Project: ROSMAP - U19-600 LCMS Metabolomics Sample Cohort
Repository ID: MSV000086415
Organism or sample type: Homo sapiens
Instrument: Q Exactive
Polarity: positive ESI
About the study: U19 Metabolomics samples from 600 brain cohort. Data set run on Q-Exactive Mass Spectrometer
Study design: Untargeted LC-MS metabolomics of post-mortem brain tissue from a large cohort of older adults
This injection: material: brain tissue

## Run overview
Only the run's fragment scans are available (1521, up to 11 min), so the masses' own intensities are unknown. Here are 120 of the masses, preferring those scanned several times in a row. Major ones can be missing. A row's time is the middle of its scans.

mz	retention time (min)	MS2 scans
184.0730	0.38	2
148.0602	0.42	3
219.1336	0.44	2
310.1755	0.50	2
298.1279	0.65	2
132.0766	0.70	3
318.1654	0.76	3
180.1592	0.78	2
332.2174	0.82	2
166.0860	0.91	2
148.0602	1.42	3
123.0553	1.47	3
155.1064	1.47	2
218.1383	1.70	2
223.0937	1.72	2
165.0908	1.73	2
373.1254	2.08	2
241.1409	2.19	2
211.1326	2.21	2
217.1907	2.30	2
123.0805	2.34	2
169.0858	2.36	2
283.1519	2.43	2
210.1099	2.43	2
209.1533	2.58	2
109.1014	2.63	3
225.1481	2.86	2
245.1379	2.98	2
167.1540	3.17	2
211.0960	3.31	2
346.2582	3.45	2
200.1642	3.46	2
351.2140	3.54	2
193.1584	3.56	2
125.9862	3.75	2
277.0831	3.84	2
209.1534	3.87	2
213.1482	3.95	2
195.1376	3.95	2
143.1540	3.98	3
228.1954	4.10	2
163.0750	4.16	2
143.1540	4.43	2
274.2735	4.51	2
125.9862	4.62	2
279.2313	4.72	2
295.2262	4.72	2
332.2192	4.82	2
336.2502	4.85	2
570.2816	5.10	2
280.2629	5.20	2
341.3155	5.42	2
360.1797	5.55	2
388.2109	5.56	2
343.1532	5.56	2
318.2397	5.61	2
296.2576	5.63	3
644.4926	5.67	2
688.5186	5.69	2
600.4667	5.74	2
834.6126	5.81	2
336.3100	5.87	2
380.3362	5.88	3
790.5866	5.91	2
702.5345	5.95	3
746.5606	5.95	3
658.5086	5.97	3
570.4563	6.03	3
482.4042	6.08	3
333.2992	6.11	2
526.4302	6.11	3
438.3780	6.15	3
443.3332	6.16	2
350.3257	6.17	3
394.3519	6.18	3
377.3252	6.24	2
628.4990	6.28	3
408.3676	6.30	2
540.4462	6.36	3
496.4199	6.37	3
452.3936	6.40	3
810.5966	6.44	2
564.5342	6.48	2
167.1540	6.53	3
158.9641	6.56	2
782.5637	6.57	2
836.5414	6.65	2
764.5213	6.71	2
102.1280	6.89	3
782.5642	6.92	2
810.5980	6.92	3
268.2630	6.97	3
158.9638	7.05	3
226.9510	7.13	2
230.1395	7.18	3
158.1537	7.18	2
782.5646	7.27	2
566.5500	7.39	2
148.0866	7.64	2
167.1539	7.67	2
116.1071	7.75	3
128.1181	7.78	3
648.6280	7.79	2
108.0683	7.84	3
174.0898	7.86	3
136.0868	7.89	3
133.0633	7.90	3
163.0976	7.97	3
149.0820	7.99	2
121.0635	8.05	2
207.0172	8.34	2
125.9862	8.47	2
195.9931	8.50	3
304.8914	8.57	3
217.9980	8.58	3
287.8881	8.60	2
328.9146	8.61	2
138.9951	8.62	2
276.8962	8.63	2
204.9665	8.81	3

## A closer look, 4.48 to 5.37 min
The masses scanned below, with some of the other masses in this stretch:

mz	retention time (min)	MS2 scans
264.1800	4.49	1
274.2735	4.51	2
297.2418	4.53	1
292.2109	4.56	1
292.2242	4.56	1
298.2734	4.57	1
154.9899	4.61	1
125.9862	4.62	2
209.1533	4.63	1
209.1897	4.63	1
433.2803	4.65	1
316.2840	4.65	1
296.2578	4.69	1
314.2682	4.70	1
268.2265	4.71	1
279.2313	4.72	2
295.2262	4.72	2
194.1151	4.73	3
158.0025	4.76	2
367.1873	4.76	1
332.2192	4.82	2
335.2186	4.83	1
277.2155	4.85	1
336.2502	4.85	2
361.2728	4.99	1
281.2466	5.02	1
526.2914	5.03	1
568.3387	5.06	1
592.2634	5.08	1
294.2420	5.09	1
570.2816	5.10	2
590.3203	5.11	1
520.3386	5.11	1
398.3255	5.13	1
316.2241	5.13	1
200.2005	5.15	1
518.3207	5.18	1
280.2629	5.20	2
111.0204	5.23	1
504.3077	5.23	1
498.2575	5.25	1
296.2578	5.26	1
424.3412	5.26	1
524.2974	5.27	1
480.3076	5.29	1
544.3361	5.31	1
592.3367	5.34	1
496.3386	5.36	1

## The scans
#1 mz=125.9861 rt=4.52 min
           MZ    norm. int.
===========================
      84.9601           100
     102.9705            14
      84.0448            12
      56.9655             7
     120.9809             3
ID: Probably not a sample metabolite as such: calcium adduct ion, CaC3H4NO2+.

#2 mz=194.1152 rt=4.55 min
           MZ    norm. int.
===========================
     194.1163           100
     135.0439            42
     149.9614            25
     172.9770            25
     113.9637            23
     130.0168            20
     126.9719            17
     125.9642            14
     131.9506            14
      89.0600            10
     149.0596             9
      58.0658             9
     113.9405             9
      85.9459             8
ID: Reads as inorganic or metal-containing ion. This scan alone may not settle the call.

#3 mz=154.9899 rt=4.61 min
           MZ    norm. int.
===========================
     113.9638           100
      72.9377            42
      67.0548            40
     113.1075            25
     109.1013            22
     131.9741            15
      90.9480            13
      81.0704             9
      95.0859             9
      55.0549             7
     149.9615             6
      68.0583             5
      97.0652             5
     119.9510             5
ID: Probably not a sample metabolite as such: iron adduct ion, FeC4H7N2O+.

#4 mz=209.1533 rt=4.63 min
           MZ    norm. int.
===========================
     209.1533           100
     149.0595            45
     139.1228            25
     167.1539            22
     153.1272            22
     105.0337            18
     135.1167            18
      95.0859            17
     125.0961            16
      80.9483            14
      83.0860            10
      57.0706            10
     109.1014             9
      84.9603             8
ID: Best ion formula, uncertain: C13H21O2+.
Peak formulas, by exact mass:
- 209.1533 precursor
- 153.1272 C10H17O+ loss of C3H4O
- 135.1167 C10H15+ loss of C3H6O2
- 125.0961 C8H13O+ loss of C5H8O
- 109.1014 C8H13+ loss of C5H8O2
- 105.0337 C7H5O+
- 95.0859 C7H11+ loss of C6H10O2
- 83.0860 C6H11+ loss of C7H10O2
- 57.0706 C4H9+ loss of C9H12O2

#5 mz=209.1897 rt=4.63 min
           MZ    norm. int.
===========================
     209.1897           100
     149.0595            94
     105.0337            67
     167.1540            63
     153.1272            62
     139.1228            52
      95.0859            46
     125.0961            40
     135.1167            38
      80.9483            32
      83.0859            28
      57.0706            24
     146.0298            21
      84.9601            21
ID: Composition C14H25O+; not identified further.

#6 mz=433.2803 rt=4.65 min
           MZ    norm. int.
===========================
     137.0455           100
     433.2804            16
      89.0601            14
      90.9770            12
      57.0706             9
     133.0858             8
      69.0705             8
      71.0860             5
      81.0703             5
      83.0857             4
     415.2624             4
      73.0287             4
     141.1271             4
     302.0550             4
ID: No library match. Ranked ion formulas (unconfirmed): C23H37N4O4+, score 0.18. By mass alone: 137.0455 C5H5N4O+, 133.0858 C6H13O3+, 89.0601 C4H9O2+.

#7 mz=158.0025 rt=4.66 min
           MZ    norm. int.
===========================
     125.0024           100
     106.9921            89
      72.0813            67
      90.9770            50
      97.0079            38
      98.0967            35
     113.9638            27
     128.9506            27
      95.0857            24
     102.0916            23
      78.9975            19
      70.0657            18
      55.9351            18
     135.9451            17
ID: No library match. No formula scored well.

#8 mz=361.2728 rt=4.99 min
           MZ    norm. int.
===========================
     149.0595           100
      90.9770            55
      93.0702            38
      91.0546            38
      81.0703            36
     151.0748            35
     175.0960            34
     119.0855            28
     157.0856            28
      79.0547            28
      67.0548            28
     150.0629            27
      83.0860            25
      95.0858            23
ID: Composition C23H37O3+; not identified further.
Peak formulas, by exact mass:
- 157.0856 C8H13O3+
- 151.0748 C9H11O2+
- 149.0595 C9H9O2+
- 119.0855 C9H11+
- 95.0858 C7H11+
- 93.0702 C7H9+
- 91.0546 C7H7+
- 83.0860 C6H11+
- 81.0703 C6H9+
- 79.0547 C6H7+
- 67.0548 C5H7+

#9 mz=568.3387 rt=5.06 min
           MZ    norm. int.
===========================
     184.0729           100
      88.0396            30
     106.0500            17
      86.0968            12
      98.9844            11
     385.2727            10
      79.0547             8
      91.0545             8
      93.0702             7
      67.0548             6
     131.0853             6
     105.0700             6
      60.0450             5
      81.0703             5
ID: Level 3: LPC 22:6 | C30H50NO7P | [M+H]+. Double-bond position and branching are not determined.
Peak formulas, by exact mass:
- 385.2727 C25H37O3+ loss of C5H14NO4P
- 184.0729 C5H15NO4P+
- 131.0853 C10H11+
- 106.0500 C3H8NO3+
- 105.0700 C8H9+
- 98.9844 H4O4P+
- 93.0702 C7H9+
- 91.0545 C7H7+
- 88.0396 C3H6NO2+
- 86.0968 C5H12N+
- 81.0703 C6H9+
- 79.0547 C6H7+
- 67.0548 C5H7+
- 60.0450 C2H6NO+

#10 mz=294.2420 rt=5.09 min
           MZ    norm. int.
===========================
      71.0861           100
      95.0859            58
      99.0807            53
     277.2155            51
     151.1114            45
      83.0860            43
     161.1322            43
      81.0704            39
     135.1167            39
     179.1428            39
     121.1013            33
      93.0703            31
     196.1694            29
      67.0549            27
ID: Composition C18H32NO2+; not identified further.
Peak formulas, by exact mass:
- 277.2155 C18H29O2+ loss of NH3
- 196.1694 C12H22NO+ loss of C6H10O
- 179.1428 C12H19O+ loss of C6H13NO
- 161.1322 C12H17+ loss of C6H15NO2
- 151.1114 C10H15O+ loss of C8H17NO
- 135.1167 C10H15+ loss of C8H17NO2
- 121.1013 C9H13+ loss of C9H19NO2
- 99.0807 C6H11O+ loss of C12H21NO
- 95.0859 C7H11+ loss of C11H21NO2
- 93.0703 C7H9+
- 83.0860 C6H11+
- 81.0704 C6H9+
- 71.0861 C5H11+
- 67.0549 C5H7+

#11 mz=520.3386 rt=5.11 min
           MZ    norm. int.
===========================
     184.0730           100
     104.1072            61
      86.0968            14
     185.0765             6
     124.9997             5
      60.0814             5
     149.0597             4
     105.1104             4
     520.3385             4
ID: Lipid: LPC 18:2 (C26H50NO7P, [M+H]+). Double-bond position and branching are not determined.
Peak formulas, by exact mass:
- 520.3385 precursor
- 184.0730 C5H15NO4P+
- 124.9997 C2H6O4P+
- 104.1072 C5H14NO+
- 86.0968 C5H12N+
- 60.0814 C3H10N+

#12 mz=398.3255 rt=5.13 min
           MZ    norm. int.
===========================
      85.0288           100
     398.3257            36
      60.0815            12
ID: [M+H]+ of CAR 16:1, C23H43NO4 (rule-based lipid annotation). Double-bond position and branching are not determined.
Peak formulas, by exact mass:
- 398.3257 precursor
- 85.0288 C4H5O2+
- 60.0815 C3H10N+

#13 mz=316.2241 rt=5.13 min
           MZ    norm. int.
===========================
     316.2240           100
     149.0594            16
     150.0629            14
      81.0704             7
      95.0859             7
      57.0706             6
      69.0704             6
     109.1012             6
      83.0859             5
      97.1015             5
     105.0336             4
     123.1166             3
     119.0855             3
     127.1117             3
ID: Composition C18H31NNaO2+; not identified further. Another ion of the same compound would help confirm this.
Peak formulas, by exact mass:
- 316.2240 precursor
- 149.0594 C9H9O2+
- 127.1117 C8H15O+ loss of C10H16NNaO
- 123.1166 C9H15+ loss of C9H16NNaO2
- 119.0855 C9H11+ loss of C9H20NNaO2
- 109.1012 C8H13+
- 105.0336 C7H5O+
- 97.1015 C7H13+
- 95.0859 C7H11+
- 83.0859 C6H11+
- 81.0704 C6H9+
- 69.0704 C5H9+
- 57.0706 C4H9+

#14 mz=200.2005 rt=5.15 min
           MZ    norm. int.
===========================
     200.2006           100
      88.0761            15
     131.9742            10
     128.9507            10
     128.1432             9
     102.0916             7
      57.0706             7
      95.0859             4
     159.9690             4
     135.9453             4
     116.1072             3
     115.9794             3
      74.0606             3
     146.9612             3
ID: C12H26NO+; most likely C12H25NO as [M+H]+. No structure assigned.
Peak formulas, by exact mass:
- 200.2006 precursor
- 128.1432 C8H18N+ loss of C4H8O
- 116.1072 C6H14NO+ loss of C6H12
- 102.0916 C5H12NO+ loss of C7H14
- 95.0859 C7H11+
- 88.0761 C4H10NO+ loss of C8H16
- 74.0606 C3H8NO+ loss of C9H18
- 57.0706 C4H9+ loss of C8H17NO

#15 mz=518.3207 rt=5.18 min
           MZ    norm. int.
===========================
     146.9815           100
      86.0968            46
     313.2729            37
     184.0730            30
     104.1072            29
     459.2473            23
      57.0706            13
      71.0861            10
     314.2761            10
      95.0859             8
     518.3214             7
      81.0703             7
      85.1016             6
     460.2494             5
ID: C24H50NO7P, seen as [M+Na]+: LPC 16:0.
Peak formulas, by exact mass:
- 518.3214 precursor
- 459.2473 C21H41NaO7P+ loss of C3H9N
- 313.2729 C19H37O3+
- 146.9815 C2H5NaO4P+
- 104.1072 C5H14NO+
- 95.0859 C7H11+
- 86.0968 C5H12N+
- 85.1016 C6H13+
- 81.0703 C6H9+
- 71.0861 C5H11+
- 57.0706 C4H9+

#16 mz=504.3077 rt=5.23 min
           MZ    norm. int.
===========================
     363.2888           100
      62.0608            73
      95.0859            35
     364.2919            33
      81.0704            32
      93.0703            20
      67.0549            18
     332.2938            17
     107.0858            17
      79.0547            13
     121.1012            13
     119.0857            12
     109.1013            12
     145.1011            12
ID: Lipid: LPE 20:3 (C25H46NO7P, [M+H]+).
Peak formulas, by exact mass:
- 363.2888 C23H39O3+ loss of C2H8NO4P
- 145.1011 C11H13+
- 121.1012 C9H13+
- 119.0857 C9H11+
- 109.1013 C8H13+
- 107.0858 C8H11+
- 95.0859 C7H11+
- 93.0703 C7H9+
- 81.0704 C6H9+
- 79.0547 C6H7+
- 67.0549 C5H7+
- 62.0608 C2H8NO+

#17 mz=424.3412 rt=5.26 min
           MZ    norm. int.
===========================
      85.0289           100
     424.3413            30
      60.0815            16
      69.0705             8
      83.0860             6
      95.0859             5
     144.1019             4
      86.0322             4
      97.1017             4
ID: Composition C25H46NO4+; not identified further. Class: Fatty Acyls.
Peak formulas, by exact mass:
- 424.3413 precursor
- 144.1019 C7H14NO2+
- 95.0859 C7H11+
- 85.0289 C4H5O2+
- 83.0860 C6H11+
- 69.0705 C5H9+
- 60.0815 C3H10N+

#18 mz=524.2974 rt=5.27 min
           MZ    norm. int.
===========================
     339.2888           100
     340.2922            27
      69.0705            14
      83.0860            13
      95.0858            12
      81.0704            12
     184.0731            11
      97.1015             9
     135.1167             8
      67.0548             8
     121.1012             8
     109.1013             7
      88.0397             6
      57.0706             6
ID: C24H47NO9P+; most likely C24H46NO9P as [M+H]+. No structure assigned. Class: Glycerophospholipids.
Peak formulas, by exact mass:
- 339.2888 C21H39O3+ loss of C3H8NO6P
- 184.0731 C5H15NO4P+
- 135.1167 C10H15+
- 121.1012 C9H13+
- 109.1013 C8H13+
- 97.1015 C7H13+
- 95.0858 C7H11+
- 88.0397 C3H6NO2+
- 83.0860 C6H11+
- 81.0704 C6H9+
- 69.0705 C5H9+
- 67.0548 C5H7+
- 57.0706 C4H9+

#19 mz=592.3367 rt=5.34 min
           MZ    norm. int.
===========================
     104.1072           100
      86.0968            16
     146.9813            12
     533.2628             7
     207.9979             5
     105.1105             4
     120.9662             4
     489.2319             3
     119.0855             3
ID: Probably LPC 22:5, C30H52NO7P, as [M+Na]+.
Peak formulas, by exact mass:
- 533.2628 C27H43NaO7P+ loss of C3H9N
- 207.9979 C3H8NNaO6P+
- 146.9813 C2H5NaO4P+
- 104.1072 C5H14NO+
- 86.0968 C5H12N+

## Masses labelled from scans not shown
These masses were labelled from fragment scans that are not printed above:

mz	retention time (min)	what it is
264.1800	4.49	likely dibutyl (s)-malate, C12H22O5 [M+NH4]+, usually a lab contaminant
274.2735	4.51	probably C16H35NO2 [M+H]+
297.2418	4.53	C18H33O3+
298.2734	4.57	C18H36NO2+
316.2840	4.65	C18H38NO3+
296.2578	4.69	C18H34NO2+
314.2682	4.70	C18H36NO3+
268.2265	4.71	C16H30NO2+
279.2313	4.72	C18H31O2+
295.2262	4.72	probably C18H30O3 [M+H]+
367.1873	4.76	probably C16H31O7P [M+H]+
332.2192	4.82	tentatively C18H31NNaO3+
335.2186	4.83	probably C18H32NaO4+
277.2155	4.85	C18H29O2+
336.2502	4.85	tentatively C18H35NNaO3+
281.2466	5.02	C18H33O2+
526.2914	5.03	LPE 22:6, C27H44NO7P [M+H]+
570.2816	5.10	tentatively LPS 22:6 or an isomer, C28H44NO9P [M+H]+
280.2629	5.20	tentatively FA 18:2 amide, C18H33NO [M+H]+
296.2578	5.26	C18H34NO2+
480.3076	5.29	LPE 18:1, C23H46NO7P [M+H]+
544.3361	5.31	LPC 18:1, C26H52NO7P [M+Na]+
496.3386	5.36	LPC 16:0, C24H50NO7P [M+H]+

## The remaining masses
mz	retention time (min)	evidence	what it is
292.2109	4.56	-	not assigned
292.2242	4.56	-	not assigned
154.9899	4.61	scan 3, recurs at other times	probably an iron adduct ion (perhaps background, or a peak's tail)
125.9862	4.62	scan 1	probably a calcium adduct ion
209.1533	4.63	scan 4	tentatively C13H21O2+
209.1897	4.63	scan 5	probably C14H25O+
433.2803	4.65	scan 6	not assigned
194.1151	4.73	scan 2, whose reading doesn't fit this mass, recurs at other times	not assigned (perhaps background, or a peak's tail)
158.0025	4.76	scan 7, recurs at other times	not assigned (perhaps background, or a peak's tail)
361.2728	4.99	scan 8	C23H37O3+
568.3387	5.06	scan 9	LPC 22:6, C30H50NO7P [M+H]+
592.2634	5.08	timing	probably [M+Na]+ of the molecule that gives 570.2816 (tentatively LPS 22:6 or an isomer)
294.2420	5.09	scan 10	C18H32NO2+
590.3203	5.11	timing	probably [M+Na]+ of the molecule that gives 568.3387 (LPC 22:6)
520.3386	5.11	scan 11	LPC 18:2, C26H50NO7P [M+H]+
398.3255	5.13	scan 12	CAR 16:1, C23H43NO4 [M+H]+
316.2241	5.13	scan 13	probably C18H31NNaO2+
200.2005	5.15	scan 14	probably C12H25NO [M+H]+
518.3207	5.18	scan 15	putatively LPC 16:0, C24H50NO7P [M+Na]+
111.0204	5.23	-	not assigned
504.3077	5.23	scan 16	LPE 20:3, C25H46NO7P [M+H]+
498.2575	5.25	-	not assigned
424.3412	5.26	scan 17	C25H46NO4+
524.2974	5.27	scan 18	probably C24H46NO9P [M+H]+
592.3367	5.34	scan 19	likely LPC 22:5, C30H52NO7P [M+Na]+

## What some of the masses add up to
- At 5.06 min, 2 masses probably come from one molecule, LPC 22:6 (C30H50NO7P): 568.3387 [M+H]+ and 590.3203 [M+Na]+.
- At 5.10 min, 2 masses probably come from one molecule, tentatively LPS 22:6 or an isomer (C28H44NO9P): 570.2816 [M+H]+ and 592.2634 [M+Na]+.